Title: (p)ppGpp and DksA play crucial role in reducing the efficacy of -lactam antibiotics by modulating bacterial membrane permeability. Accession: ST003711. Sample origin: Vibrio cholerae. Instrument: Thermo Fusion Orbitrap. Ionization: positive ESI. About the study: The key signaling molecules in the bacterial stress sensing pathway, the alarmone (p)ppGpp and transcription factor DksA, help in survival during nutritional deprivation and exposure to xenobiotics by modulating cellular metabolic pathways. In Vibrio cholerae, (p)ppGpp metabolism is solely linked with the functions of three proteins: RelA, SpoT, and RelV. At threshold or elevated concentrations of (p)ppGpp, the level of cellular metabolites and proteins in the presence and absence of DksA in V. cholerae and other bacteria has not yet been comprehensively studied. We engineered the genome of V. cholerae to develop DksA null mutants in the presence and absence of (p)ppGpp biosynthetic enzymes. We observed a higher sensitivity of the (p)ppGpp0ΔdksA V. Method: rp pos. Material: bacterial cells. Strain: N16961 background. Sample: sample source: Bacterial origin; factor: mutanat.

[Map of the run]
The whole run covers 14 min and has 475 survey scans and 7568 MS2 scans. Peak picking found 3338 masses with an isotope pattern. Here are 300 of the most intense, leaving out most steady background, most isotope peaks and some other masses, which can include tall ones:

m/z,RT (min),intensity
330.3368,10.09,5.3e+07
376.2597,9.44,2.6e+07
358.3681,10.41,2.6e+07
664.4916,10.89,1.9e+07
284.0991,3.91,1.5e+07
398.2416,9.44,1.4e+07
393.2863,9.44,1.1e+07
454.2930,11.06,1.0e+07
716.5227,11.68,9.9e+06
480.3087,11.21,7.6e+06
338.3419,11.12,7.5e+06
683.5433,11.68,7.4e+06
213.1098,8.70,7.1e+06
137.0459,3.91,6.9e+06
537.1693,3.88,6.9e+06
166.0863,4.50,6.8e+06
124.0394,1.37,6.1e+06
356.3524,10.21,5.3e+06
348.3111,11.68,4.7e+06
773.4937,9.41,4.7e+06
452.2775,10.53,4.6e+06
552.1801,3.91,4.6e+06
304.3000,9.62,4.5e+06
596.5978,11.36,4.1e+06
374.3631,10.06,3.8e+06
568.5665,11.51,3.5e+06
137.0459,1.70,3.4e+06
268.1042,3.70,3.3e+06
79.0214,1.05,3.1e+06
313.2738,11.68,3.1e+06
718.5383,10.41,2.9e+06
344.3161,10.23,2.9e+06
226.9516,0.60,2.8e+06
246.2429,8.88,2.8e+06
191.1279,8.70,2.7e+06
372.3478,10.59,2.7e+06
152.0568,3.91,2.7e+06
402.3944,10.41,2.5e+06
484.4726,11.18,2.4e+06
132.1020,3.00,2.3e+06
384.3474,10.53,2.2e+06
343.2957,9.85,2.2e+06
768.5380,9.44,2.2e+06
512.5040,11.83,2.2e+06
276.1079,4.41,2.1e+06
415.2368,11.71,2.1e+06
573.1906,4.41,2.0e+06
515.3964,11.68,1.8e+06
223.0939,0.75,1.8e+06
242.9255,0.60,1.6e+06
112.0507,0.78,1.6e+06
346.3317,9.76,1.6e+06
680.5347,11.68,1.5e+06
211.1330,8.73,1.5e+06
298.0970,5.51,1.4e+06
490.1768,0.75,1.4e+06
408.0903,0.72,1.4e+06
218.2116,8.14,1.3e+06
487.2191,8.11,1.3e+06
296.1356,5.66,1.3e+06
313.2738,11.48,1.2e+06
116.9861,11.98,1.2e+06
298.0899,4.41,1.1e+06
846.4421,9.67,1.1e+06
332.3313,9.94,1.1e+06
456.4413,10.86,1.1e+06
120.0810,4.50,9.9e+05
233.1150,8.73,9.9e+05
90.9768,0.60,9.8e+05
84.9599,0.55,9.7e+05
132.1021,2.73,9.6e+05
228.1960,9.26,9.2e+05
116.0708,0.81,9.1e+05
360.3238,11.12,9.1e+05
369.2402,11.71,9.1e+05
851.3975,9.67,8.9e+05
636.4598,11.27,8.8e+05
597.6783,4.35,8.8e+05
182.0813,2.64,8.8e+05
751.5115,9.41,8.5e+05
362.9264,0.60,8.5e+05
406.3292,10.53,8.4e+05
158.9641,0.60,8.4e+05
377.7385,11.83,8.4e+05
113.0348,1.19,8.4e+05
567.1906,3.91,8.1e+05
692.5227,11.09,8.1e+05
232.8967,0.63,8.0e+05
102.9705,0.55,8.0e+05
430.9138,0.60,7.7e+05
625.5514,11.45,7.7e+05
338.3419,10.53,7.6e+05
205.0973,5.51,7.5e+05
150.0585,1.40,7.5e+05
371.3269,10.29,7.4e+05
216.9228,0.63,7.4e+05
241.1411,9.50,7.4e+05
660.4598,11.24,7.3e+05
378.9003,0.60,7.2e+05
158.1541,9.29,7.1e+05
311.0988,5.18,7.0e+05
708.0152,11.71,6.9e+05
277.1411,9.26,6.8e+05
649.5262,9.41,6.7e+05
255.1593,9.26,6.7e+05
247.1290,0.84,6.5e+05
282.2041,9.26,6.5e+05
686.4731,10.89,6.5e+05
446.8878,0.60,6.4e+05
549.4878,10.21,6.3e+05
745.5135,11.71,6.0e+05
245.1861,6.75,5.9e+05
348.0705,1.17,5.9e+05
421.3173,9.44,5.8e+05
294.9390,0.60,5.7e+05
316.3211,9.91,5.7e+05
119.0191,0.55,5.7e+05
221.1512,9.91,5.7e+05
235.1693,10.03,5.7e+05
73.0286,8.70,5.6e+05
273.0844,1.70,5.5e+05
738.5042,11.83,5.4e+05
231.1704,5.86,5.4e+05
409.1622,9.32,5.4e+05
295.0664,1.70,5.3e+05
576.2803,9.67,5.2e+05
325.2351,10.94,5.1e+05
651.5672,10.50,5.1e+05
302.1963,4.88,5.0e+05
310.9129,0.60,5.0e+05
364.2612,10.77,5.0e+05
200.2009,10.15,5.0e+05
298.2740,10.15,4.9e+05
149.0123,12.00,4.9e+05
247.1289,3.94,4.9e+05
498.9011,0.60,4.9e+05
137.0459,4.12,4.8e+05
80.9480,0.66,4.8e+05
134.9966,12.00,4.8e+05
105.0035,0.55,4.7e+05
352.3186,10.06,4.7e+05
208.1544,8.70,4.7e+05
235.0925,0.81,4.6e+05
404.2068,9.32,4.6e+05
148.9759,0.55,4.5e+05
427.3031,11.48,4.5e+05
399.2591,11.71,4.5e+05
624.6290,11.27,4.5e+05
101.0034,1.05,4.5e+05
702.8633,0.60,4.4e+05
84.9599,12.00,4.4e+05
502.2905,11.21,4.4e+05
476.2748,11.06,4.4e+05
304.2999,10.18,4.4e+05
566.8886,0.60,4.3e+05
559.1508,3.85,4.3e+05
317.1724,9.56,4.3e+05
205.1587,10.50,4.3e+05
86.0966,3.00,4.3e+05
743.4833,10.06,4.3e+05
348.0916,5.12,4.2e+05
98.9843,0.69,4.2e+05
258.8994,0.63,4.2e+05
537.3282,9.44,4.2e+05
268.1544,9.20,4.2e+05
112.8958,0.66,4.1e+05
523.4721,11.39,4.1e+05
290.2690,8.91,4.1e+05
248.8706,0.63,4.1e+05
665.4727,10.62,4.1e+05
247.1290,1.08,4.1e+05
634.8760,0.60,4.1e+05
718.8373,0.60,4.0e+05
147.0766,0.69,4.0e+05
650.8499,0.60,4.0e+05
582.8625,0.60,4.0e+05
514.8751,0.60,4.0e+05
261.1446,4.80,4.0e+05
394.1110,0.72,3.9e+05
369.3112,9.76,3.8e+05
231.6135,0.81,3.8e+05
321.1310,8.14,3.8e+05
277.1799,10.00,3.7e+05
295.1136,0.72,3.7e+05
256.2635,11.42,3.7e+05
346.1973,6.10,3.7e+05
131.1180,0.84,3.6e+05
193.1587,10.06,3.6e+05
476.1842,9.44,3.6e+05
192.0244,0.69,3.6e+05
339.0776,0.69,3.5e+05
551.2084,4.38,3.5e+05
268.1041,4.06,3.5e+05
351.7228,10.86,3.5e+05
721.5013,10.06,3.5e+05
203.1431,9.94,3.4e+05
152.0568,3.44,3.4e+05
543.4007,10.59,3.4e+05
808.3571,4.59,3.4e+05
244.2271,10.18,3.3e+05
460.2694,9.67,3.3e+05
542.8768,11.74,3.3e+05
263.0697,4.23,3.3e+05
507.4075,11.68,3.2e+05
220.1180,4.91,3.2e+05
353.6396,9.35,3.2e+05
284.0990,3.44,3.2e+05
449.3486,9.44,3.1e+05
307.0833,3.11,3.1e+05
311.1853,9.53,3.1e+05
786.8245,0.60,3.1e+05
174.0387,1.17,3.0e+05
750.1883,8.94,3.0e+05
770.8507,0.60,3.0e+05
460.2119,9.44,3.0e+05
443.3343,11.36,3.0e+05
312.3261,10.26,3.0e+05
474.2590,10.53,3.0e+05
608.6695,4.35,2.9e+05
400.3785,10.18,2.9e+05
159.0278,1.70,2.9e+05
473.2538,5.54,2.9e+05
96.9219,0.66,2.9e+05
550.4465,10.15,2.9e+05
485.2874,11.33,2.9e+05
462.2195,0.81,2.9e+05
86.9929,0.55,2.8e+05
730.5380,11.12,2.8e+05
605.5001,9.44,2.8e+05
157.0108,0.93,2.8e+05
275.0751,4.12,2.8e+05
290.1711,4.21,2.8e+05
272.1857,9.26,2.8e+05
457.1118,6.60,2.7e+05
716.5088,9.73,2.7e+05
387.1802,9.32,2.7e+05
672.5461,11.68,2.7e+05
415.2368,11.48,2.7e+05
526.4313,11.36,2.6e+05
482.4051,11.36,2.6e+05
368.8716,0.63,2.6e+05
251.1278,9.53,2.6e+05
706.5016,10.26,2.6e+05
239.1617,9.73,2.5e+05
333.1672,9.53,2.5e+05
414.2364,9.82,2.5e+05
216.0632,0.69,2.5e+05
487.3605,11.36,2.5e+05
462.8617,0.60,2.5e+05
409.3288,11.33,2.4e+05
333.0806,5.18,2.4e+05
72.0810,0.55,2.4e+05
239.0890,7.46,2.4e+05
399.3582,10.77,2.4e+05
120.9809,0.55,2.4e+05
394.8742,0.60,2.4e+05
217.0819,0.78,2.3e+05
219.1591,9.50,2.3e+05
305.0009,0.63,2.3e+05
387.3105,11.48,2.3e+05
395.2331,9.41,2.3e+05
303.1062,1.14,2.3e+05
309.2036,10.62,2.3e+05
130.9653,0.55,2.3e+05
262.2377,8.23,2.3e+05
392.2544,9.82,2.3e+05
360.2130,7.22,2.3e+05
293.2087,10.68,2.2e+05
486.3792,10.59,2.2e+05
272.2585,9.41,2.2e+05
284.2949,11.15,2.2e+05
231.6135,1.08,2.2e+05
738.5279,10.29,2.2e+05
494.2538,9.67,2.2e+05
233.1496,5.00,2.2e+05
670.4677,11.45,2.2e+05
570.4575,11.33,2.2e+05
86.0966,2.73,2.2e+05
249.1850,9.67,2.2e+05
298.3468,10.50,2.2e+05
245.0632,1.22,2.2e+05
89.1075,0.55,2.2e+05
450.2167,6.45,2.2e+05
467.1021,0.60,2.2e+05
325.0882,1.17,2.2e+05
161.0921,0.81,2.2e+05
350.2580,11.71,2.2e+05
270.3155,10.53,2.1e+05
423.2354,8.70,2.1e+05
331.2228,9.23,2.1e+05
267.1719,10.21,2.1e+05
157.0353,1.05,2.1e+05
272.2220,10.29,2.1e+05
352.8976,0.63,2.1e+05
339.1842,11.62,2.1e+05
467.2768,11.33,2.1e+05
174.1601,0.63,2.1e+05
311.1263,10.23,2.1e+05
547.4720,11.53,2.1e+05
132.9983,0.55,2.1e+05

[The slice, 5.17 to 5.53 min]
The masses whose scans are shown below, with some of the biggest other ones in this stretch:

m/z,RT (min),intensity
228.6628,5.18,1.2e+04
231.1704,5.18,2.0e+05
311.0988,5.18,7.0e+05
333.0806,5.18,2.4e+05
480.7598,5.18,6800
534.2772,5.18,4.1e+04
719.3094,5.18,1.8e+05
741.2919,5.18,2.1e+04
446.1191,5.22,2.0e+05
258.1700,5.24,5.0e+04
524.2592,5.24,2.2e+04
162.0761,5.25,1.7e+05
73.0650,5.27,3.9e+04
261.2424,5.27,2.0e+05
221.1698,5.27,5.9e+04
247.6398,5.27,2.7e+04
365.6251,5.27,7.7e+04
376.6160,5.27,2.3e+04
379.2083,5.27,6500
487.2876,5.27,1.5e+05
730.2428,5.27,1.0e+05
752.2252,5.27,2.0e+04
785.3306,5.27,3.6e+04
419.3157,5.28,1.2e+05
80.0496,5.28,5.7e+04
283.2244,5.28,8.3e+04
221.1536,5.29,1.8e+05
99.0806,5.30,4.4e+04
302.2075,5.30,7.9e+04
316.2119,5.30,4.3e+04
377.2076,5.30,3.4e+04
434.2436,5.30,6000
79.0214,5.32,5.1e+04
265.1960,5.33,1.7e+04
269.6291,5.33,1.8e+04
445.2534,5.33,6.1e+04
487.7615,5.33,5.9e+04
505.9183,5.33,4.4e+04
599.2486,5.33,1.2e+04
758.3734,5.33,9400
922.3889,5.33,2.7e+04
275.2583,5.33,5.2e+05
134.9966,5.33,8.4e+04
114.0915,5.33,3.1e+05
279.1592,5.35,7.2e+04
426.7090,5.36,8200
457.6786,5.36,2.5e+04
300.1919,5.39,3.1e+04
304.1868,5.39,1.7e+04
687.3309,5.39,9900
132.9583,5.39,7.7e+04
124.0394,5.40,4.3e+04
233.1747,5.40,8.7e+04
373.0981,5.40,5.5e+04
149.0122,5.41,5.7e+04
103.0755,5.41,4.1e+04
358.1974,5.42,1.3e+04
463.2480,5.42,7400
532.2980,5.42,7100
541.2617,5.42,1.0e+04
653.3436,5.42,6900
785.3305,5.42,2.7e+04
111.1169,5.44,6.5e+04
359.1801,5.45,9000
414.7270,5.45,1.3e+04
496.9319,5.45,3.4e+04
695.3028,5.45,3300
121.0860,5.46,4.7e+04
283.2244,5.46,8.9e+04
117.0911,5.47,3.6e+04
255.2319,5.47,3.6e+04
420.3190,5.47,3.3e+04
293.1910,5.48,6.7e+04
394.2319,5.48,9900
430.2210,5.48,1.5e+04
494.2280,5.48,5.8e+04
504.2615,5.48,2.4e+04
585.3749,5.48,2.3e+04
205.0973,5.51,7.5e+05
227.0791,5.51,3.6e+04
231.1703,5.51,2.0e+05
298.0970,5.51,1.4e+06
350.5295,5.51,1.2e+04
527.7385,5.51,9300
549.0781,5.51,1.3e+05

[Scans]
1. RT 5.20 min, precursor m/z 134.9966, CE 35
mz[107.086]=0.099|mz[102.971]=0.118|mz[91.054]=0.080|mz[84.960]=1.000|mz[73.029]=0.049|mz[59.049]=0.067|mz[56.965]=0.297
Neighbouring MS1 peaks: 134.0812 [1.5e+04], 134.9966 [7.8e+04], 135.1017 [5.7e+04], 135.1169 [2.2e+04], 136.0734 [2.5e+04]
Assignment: Probably not a sample metabolite as such: calcium adduct ion, CaC2H7O4+. The spectrum may be mixed.

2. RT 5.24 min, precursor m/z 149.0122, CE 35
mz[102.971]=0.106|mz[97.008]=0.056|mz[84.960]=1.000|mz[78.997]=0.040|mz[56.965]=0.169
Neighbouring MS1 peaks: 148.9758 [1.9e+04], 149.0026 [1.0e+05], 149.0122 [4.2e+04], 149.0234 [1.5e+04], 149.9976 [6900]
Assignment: Probably not a sample metabolite as such: calcium adduct ion, CaC3H9O4+. The spectrum may be mixed.

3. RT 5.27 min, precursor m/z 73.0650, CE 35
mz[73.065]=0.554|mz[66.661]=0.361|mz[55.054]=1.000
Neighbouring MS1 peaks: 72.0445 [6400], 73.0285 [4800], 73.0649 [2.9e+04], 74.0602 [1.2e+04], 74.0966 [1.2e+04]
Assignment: Losses from the precursor: H2O to 55.054. Ion C4H9O+, likely [M+H]+ of C4H8O; structure open. This scan alone may not settle the call.
Possible structures for C4H8O [M+H]+ (probability): Butanone, CCC(C)=O (0.14); Butanal, CCCC=O (0.14); 2-methylpropanal, CC(C)C=O (0.12); something else (0.60)

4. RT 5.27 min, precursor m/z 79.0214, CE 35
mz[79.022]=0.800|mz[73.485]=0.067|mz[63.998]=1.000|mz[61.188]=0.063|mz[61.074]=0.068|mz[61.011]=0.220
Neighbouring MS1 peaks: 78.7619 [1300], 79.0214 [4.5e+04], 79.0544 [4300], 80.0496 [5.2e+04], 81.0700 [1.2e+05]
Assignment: Losses from the precursor: H2O to 61.011. Likely Dimethyl sulfoxide, C[S+](C)[O-] or a close isomer (C2H6OS, [M+H]+).
Possible structures for C2H6OS [M+H]+ (probability): Dimethyl sulfoxide, C[S+](C)[O-] (0.44); 2-Mercaptoethanol, OCCS (0.04); something else (0.52)

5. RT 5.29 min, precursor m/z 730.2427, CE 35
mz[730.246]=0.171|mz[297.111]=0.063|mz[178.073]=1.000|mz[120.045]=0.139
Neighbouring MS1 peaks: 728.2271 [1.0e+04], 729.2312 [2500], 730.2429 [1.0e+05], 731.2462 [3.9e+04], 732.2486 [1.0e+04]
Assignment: Peaks explained: 297.111 C14H13N6O2+, 178.073 C7H8N5O+, 120.045 C7H6NO+. Ion formula probably C30H36N9O13+. Class: Carboxylic acids and derivatives.

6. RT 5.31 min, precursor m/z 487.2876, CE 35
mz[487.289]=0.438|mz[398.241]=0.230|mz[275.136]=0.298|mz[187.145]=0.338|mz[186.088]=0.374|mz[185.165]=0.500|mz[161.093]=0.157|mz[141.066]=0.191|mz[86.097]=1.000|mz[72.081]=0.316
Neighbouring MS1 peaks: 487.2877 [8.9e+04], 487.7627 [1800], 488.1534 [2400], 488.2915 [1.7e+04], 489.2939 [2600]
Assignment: Assigned ions: 187.145 C9H19N2O2+, 186.088 C7H12N3O3+, 185.165 C10H21N2O+, 86.097 C5H12N+. Ion C21H39N6O7+, likely [M+H]+ of C21H38N6O7; structure open.

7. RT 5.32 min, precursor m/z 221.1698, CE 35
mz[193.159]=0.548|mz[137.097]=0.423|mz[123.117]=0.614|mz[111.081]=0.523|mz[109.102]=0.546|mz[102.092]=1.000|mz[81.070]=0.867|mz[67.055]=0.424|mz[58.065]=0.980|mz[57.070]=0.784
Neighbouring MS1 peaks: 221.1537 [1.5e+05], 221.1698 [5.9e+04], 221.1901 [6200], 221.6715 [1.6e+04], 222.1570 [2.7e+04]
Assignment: Low-mass fragments fit 102.092 C5H12NO+, 58.065 C3H8N+, 57.070 C4H9+. No confident formula. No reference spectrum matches. The spectrum may be mixed.

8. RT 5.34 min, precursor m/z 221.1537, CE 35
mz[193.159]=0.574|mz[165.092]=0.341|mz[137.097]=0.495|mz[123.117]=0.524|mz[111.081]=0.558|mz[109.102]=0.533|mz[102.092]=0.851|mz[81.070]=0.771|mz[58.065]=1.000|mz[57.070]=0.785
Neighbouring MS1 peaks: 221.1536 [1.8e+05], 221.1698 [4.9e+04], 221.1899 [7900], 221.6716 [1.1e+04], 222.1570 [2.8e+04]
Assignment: Possibly a dimer of the ion at 111.081. Losses from the precursor: CO to 193.159, C4H8 to 165.092. Low-mass fragments fit 111.081 C7H11O+, 109.102 C8H13+, 81.070 C6H9+, 58.065 C3H8N+, 57.070 C4H9+. No confident formula. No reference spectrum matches.

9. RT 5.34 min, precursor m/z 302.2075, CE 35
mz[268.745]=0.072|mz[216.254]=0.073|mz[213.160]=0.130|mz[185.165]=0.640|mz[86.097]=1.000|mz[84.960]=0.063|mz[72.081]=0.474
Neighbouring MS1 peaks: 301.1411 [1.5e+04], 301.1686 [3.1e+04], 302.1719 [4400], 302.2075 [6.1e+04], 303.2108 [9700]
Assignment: Fragments: 185.165 C10H21N2O+, 86.097 C5H12N+, 72.081 C4H10N+. Tentatively Ile-Val-Ala, CCC(C)C(N)C(=O)NC(C(=O)NC(C)C(=O)O)C(C)C or a related isomer (C14H27N3O4, [M+H]+).
Possible structures for C14H27N3O4 [M+H]+ (probability): Ile-Val-Ala, CCC(C)C(N)C(=O)NC(C(=O)NC(C)C(=O)O)C(C)C (0.24); Val-Ile-Ala, CCC(C)C(NC(=O)C(N)C(C)C)C(=O)NC(C)C(=O)O (0.04); Leu-Val-Ala, CC(C)CC(N)C(=O)NC(C(=O)NC(C)C(=O)O)C(C)C (0.03); something else (0.69)

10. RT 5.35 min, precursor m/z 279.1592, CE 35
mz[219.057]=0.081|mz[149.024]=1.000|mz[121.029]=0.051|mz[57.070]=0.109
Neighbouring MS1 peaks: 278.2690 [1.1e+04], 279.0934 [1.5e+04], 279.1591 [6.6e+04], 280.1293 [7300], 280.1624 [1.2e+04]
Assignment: Peaks explained: 149.024 C8H5O3+, 121.029 C7H5O2+, 57.070 C4H9+. Likely Dibutyl phthalate, CCCCOC(=O)c1ccccc1C(=O)OCCCC or a close isomer (C16H22O4, [M+H]+).

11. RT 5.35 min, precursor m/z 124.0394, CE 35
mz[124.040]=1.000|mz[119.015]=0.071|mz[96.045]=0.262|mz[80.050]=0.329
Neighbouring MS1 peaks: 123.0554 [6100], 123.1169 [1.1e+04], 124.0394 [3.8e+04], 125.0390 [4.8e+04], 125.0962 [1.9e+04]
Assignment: Losses from the precursor: CO to 96.045, CO2 to 80.050. Fragments: 96.045 C5H6NO+, 80.050 C5H6N+. Tentatively nicotinic acid, O=C(O)c1cccnc1 or a related isomer (C6H5NO2, [M+H]+).
Possible structures for C6H5NO2 [M+H]+ (probability): nicotinic acid, O=C(O)c1cccnc1 (0.38); Isonicotinic acid, O=C(O)c1ccncc1 (0.10); something else (0.52)

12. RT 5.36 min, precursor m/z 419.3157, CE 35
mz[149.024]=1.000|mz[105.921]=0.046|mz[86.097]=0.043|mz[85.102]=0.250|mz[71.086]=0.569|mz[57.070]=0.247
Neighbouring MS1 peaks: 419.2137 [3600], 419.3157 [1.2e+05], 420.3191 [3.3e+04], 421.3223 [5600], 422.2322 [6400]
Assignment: Assigned product ions: 149.024 C8H5O3+, 71.086 C5H11+. Formula only (level 4): C26H42O4, [M+H]+.

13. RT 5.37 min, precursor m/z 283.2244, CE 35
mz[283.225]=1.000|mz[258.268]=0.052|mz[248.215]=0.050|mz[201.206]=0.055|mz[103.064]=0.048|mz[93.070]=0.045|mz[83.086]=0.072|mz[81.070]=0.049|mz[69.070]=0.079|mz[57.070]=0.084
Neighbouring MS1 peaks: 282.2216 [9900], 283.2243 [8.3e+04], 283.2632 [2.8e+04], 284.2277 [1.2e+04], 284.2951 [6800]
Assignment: Ion C15H32NaO3+, likely [M+Na]+ of C15H32O3; structure open. Class: Organooxygen compounds. Another ion of the same compound would help confirm this.

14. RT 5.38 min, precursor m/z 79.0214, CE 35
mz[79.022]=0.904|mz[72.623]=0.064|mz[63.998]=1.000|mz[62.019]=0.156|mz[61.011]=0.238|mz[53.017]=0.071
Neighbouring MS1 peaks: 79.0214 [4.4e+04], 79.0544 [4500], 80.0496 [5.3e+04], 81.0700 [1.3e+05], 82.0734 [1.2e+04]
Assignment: Losses from the precursor: H2O to 61.011. C2H6OS, seen as [M+H]+; assigned to Dimethyl sulfoxide, C[S+](C)[O-].
Possible structures for C2H6OS [M+H]+ (probability): Dimethyl sulfoxide, C[S+](C)[O-] (0.90); something else (0.10)

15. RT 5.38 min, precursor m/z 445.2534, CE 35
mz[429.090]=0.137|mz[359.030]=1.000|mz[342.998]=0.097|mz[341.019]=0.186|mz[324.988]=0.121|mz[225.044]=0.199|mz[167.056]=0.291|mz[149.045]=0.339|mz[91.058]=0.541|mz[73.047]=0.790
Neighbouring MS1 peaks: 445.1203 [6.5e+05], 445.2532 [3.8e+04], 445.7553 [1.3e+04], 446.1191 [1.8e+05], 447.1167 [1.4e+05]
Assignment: Reads as siloxane background ion. The spectrum may be mixed.

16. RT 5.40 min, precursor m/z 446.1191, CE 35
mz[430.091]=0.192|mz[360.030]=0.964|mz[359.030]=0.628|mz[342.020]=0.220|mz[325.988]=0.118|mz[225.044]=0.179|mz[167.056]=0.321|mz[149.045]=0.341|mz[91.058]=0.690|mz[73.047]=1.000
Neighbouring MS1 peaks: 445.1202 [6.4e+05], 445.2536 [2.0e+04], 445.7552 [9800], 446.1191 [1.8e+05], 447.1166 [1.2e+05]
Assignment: Reads as siloxane background ion.

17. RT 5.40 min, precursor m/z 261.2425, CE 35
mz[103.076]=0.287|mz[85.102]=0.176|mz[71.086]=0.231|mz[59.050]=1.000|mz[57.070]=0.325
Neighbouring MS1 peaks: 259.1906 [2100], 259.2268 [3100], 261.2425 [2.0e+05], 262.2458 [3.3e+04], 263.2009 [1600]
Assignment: Fragments: 59.050 C3H7O+, 57.070 C4H9+. Ion C15H33O3+, likely [M+H]+ of C15H32O3; structure open.
Possible structures for C15H32O3 [M+H]+ (probability): 1-[2-(2-methoxyethoxy)ethoxy]decane, CCCCCCCCCCOCCOCCOC (0.45); something else (0.55)

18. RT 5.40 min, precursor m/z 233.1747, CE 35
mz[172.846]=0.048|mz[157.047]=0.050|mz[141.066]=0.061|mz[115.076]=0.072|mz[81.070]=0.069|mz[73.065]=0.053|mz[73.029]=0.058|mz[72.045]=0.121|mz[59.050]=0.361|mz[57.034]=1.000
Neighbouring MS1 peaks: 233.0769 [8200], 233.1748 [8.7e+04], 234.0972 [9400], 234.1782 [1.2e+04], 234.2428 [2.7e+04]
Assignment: Fragment formulas: 115.076 C6H11O2+, 81.070 C6H9+, 73.065 C4H9O+, 73.029 C3H5O2+, 59.050 C3H7O+, 57.034 C3H5O+. Composition C12H25O4+; not identified further.
Possible structures (probability): C=CCOCC(C)OCC(C)OCC(C)O as [M+H]+ (0.05); Tetrapropylene glycol, CC(O)COC(C)COC(C)COC(C)CO as [M+H-H2O]+ (0.05); something else (0.90)

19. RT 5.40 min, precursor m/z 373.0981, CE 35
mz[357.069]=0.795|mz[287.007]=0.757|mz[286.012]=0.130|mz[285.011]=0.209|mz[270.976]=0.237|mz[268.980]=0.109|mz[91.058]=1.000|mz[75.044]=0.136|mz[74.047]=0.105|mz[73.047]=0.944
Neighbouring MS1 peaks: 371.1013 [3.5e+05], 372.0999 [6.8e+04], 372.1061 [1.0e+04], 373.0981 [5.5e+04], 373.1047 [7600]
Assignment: Reads as siloxane background ion.

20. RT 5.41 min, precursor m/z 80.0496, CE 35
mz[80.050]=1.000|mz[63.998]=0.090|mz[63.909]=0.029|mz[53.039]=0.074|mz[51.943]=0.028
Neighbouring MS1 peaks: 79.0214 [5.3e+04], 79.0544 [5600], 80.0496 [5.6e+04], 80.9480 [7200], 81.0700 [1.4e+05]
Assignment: Losses from the precursor: HCN to 53.039. Ion formula probably C5H6N+. Possibly formed in the source.

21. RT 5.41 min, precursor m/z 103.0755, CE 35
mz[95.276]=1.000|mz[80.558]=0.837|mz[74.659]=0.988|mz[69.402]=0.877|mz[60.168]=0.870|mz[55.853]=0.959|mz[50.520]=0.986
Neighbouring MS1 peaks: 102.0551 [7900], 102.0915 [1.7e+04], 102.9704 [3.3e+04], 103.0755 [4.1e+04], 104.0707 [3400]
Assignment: Ion formula probably C5H11O2+. This scan alone may not settle the call. Much of the strong signal is not assigned to this ion.

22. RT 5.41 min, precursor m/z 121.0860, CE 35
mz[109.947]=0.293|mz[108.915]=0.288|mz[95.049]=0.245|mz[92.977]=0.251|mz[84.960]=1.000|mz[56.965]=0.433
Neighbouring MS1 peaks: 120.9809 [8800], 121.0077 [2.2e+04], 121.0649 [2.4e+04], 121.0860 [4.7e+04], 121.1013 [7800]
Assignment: Ion formula probably C5H13O3+. This scan alone may not settle the call. Much of the strong signal is not assigned to this ion. The spectrum may be mixed.

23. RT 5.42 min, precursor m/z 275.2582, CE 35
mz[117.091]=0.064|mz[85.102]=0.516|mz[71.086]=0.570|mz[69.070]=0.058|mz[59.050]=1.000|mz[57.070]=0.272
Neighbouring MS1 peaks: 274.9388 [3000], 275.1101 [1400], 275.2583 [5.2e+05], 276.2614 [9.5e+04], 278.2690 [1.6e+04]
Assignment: Fragment formulas: 117.091 C6H13O2+, 85.102 C6H13+, 71.086 C5H11+, 69.070 C5H9+, 59.050 C3H7O+, 57.070 C4H9+. Ion C16H35O3+, likely [M+H]+ of C16H34O3; structure open.
Possible structures for C16H34O3 [M+H]+ (probability): 1-(1-decoxypropan-2-yloxy)propan-2-ol, CCCCCCCCCCOCC(C)OCC(C)O (0.11); CC(C)CCCC(C)CCOCC(C)OCC(C)O (in silico) (0.08); something else (0.81)

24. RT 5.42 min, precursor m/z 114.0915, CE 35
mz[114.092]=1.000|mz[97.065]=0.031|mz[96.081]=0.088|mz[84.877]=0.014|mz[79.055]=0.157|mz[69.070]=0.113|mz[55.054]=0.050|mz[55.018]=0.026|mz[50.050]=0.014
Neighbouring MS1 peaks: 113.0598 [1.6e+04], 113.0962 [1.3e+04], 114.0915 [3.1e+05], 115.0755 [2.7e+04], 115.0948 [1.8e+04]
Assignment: Assigned product ions: 96.081 C6H10N+, 79.055 C6H7+, 69.070 C5H9+, 55.054 C4H7+. Composition C6H12NO+; not identified further.

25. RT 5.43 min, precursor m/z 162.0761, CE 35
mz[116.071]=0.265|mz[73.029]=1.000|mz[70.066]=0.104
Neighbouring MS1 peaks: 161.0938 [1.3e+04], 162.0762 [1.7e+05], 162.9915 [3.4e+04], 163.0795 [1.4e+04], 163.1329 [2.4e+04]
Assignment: Assigned product ions: 116.071 C5H10NO2+, 73.029 C3H5O2+. Composition C6H12NO4+; not identified further.

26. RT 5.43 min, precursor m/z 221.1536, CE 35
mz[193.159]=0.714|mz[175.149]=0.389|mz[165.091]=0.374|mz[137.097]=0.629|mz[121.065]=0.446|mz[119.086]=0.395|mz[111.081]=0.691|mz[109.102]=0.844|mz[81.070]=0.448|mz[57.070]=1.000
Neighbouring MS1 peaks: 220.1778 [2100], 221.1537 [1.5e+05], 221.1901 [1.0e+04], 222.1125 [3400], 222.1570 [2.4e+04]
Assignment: Fragment formulas: 193.159 C13H21O+, 111.081 C7H11O+, 109.102 C8H13+, 57.070 C4H9+. Composition C14H21O2+; not identified further.

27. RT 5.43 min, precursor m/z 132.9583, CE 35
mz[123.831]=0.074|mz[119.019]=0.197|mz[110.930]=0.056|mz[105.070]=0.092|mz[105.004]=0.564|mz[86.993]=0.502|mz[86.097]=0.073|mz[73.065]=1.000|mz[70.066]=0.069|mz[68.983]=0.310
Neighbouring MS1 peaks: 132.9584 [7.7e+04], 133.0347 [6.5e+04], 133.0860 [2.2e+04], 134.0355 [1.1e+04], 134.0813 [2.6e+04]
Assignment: No confident formula. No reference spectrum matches. The spectrum may be mixed.

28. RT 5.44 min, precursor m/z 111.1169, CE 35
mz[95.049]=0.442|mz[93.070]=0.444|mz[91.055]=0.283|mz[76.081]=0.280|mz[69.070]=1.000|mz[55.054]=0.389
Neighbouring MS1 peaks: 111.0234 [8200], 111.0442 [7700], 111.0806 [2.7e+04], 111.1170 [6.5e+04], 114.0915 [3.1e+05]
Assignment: Losses from the precursor: C3H6 to 69.070, C4H8 to 55.054. Assigned product ions: 69.070 C5H9+, 55.054 C4H7+. Composition C8H15+; not identified further.

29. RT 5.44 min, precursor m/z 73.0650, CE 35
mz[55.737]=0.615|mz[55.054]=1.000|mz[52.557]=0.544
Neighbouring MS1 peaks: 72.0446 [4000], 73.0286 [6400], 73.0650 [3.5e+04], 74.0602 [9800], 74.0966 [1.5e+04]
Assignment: Losses from the precursor: H2O to 55.054. Composition C4H9O+; not identified further. This scan alone may not settle the call. Much of the strong signal is not assigned to this ion.

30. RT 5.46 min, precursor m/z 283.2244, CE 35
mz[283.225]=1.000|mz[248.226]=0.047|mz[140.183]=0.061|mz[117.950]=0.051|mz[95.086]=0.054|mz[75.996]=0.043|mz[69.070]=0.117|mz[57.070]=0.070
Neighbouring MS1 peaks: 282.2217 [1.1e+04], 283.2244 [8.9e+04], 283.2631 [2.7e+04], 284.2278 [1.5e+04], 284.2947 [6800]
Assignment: Ion C15H32NaO3+, likely [M+Na]+ of C15H32O3; structure open. Another ion of the same compound would help confirm this.

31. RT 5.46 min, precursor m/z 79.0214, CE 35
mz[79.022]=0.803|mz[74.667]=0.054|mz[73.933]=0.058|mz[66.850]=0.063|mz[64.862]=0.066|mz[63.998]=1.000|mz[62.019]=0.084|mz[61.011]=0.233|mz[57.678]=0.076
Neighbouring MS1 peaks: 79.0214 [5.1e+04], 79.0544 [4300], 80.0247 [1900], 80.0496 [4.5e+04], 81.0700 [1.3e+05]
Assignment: Losses from the precursor: H2O to 61.011. C2H6OS, seen as [M+H]+; assigned to Dimethyl sulfoxide, C[S+](C)[O-].
Possible structures for C2H6OS [M+H]+ (probability): Dimethyl sulfoxide, C[S+](C)[O-] (0.90); something else (0.10)

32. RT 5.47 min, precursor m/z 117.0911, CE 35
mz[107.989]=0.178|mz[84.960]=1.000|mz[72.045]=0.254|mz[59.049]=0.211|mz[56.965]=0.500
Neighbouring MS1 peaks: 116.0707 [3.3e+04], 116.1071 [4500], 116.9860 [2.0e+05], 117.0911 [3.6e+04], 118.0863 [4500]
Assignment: Ion C6H13O2+, likely [M+H]+ of C6H12O2; structure open. Much of the strong signal is not assigned to this ion. The spectrum may be mixed.

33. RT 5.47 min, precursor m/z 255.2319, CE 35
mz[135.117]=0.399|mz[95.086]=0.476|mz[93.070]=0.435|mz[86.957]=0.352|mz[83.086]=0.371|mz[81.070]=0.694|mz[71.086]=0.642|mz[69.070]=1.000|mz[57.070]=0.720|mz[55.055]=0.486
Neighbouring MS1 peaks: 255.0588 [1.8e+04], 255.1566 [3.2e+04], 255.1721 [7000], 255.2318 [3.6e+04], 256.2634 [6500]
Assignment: Assigned ions: 69.070 C5H9+, 57.070 C4H9+. A weak lead: FA 16:1, C16H30O2, [M+H]+. The spectrum may be mixed.

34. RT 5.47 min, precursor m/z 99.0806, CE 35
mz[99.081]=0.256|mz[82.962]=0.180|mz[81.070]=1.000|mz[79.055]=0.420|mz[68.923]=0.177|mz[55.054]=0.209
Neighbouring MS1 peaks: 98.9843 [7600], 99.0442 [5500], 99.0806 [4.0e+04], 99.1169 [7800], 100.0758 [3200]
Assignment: Ion C6H11O+, likely [M+H]+ of C6H10O; structure open.
Possible structures for C6H10O [M+H]+ (probability): Cyclohexanone, O=C1CCCCC1 (0.33); 2,3-dimethyl-2,3-dihydrofuran, CC1C=COC1C (0.07); 3-methylcyclopentanone, CC1CCC(=O)C1 (0.05); something else (0.55)

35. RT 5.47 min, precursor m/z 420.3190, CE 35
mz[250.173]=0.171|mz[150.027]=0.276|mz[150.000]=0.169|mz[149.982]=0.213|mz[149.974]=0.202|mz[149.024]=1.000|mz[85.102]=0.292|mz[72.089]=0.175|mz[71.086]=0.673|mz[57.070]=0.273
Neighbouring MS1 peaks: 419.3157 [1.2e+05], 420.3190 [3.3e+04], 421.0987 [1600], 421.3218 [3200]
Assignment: Tentatively Diisononyl phthalate, CC(C)CCCCCCOC(=O)c1ccccc1C(=O)OCCCCCCC(C)C or a related isomer (C26H42O4, [M+H]+). What was isolated is the M+1 isotope of that ion.

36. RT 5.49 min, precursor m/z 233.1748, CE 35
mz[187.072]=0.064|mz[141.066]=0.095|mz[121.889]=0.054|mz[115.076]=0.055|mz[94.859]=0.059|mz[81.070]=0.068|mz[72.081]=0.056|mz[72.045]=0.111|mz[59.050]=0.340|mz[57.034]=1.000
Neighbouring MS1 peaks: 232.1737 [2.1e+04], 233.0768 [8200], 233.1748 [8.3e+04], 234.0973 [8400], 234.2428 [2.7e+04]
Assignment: Peaks explained: 81.070 C6H9+, 59.050 C3H7O+, 57.034 C3H5O+. Composition C12H25O4+; not identified further.

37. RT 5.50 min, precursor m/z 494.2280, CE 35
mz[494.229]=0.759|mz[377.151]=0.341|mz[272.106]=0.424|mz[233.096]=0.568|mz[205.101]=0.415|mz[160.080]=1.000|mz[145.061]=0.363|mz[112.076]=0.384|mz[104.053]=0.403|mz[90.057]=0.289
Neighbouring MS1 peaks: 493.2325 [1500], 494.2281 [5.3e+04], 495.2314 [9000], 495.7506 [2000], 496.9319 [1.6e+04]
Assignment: Fragment formulas: 160.080 C7H14NOS+, 104.053 C4H10NS+. Ion formula probably C19H36N5O8S+.
Possible structures for C19H35N5O8S [M+H]+ (probability): CSCCC(NC(=O)C(N)C(C)O)C(=O)NCC(=O)NC(CO)C(=O)NC(C(=O)O)C(C)C (in silico) (0.11); something else (0.89)

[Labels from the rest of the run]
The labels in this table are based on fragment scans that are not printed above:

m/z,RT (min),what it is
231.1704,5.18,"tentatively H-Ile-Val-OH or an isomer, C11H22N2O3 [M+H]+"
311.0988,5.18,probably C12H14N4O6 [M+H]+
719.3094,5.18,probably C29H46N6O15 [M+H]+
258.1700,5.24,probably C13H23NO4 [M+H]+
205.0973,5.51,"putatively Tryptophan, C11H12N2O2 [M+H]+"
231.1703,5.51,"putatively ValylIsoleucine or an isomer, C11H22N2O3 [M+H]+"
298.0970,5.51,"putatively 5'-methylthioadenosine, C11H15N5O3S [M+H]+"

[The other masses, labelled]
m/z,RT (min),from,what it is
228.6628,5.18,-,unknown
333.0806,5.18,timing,probably [M+Na]+ of the molecule that gives 311.0988 (C12H14N4O6)
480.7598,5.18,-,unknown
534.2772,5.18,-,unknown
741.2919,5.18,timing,probably [M+Na]+ of the molecule that gives 719.3094 (C29H46N6O15)
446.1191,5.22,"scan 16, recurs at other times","probably a siloxane background ion (perhaps background, or a peak's tail)"
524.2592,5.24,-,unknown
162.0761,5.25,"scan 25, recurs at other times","C6H12NO4+ (perhaps background, or a peak's tail)"
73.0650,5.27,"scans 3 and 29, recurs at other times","probably C4H8O [M+H]+ (perhaps background, or a peak's tail)"
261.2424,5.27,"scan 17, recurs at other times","probably C15H32O3 [M+H]+ (perhaps background, or a peak's tail)"
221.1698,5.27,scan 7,unknown
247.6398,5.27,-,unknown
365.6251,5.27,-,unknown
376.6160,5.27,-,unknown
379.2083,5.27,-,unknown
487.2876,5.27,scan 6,probably C21H38N6O7 [M+H]+
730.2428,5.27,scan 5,tentatively C30H36N9O13+
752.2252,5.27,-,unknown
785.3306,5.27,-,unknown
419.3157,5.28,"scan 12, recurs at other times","probably C26H42O4 [M+H]+ (perhaps background, or a peak's tail)"
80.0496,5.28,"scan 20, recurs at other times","tentatively C5H6N+ (perhaps background, or a peak's tail)"
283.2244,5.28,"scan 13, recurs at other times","probably C15H32O3 [M+Na]+ (perhaps background, or a peak's tail)"
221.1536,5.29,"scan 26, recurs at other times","C14H21O2+ (perhaps background, or a peak's tail)"
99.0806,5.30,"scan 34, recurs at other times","probably C6H10O [M+H]+ (perhaps background, or a peak's tail)"
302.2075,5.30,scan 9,"tentatively Ile-Val-Ala or an isomer, C14H27N3O4 [M+H]+"
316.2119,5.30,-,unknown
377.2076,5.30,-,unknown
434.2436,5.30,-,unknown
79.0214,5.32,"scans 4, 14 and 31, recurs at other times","likely Dimethyl sulfoxide or an isomer, C2H6OS [M+H]+, usually a lab contaminant (perhaps background, or a peak's tail)"
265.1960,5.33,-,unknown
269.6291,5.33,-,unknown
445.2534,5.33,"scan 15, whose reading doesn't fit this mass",unknown
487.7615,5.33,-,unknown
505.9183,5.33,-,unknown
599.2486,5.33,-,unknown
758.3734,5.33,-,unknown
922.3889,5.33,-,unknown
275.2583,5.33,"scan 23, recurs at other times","probably C16H34O3 [M+H]+ (perhaps background, or a peak's tail)"
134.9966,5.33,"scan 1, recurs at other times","probably a calcium adduct ion (perhaps background, or a peak's tail)"
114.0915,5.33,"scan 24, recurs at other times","C6H12NO+ (perhaps background, or a peak's tail)"
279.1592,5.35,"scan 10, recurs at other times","likely Dibutyl phthalate or an isomer, C16H22O4 [M+H]+, usually a lab contaminant (perhaps background, or a peak's tail)"
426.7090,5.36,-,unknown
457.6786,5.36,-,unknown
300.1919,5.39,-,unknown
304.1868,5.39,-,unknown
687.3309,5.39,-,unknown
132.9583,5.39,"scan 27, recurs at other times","unknown (perhaps background, or a peak's tail)"
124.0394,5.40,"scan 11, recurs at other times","tentatively nicotinic acid or an isomer, C6H5NO2 [M+H]+ (perhaps background, or a peak's tail)"
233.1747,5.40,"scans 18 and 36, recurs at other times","C12H25O4+ (perhaps background, or a peak's tail)"
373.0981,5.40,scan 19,probably a siloxane background ion
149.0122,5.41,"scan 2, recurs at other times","probably a calcium adduct ion (perhaps background, or a peak's tail)"
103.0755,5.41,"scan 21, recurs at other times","tentatively C5H11O2+ (the spectrum may be mixed) (perhaps background, or a peak's tail)"
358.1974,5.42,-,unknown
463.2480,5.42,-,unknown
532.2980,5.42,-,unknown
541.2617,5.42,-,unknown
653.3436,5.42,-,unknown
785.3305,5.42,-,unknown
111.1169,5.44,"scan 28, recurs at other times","probably C8H15+ (perhaps background, or a peak's tail)"
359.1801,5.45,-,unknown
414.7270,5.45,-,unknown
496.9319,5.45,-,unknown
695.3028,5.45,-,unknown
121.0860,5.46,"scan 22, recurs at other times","tentatively C5H13O3+ (the spectrum may be mixed) (perhaps background, or a peak's tail)"
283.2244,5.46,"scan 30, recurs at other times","probably C15H32O3 [M+Na]+ (perhaps background, or a peak's tail)"
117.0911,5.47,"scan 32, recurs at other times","probably C6H12O2 [M+H]+ (the spectrum may be mixed) (perhaps background, or a peak's tail)"
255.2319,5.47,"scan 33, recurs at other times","tentatively FA 16:1, C16H30O2 [M+H]+ (the spectrum may be mixed) (perhaps background, or a peak's tail)"
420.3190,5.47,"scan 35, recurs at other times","perhaps an isotope peak of C26H43O4+ (perhaps background, or a peak's tail)"
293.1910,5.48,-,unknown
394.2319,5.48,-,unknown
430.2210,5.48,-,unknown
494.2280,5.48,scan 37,tentatively C19H36N5O8S+
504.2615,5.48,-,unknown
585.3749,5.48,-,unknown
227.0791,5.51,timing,probably [M+Na]+ of the molecule that gives 205.0973 (putatively Tryptophan)
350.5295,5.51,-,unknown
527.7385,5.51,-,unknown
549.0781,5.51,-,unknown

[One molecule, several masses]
- At 5.18 min, 2 masses probably come from one molecule, C12H14N4O6: 311.0988 [M+H]+ and 333.0806 [M+Na]+.
- At 5.18 min, 2 masses probably come from one molecule, C29H46N6O15: 719.3094 [M+H]+ and 741.2919 [M+Na]+.
- At 5.51 min, 2 masses probably come from one molecule, putatively Tryptophan (C11H12N2O2): 205.0973 [M+H]+ and 227.0791 [M+Na]+.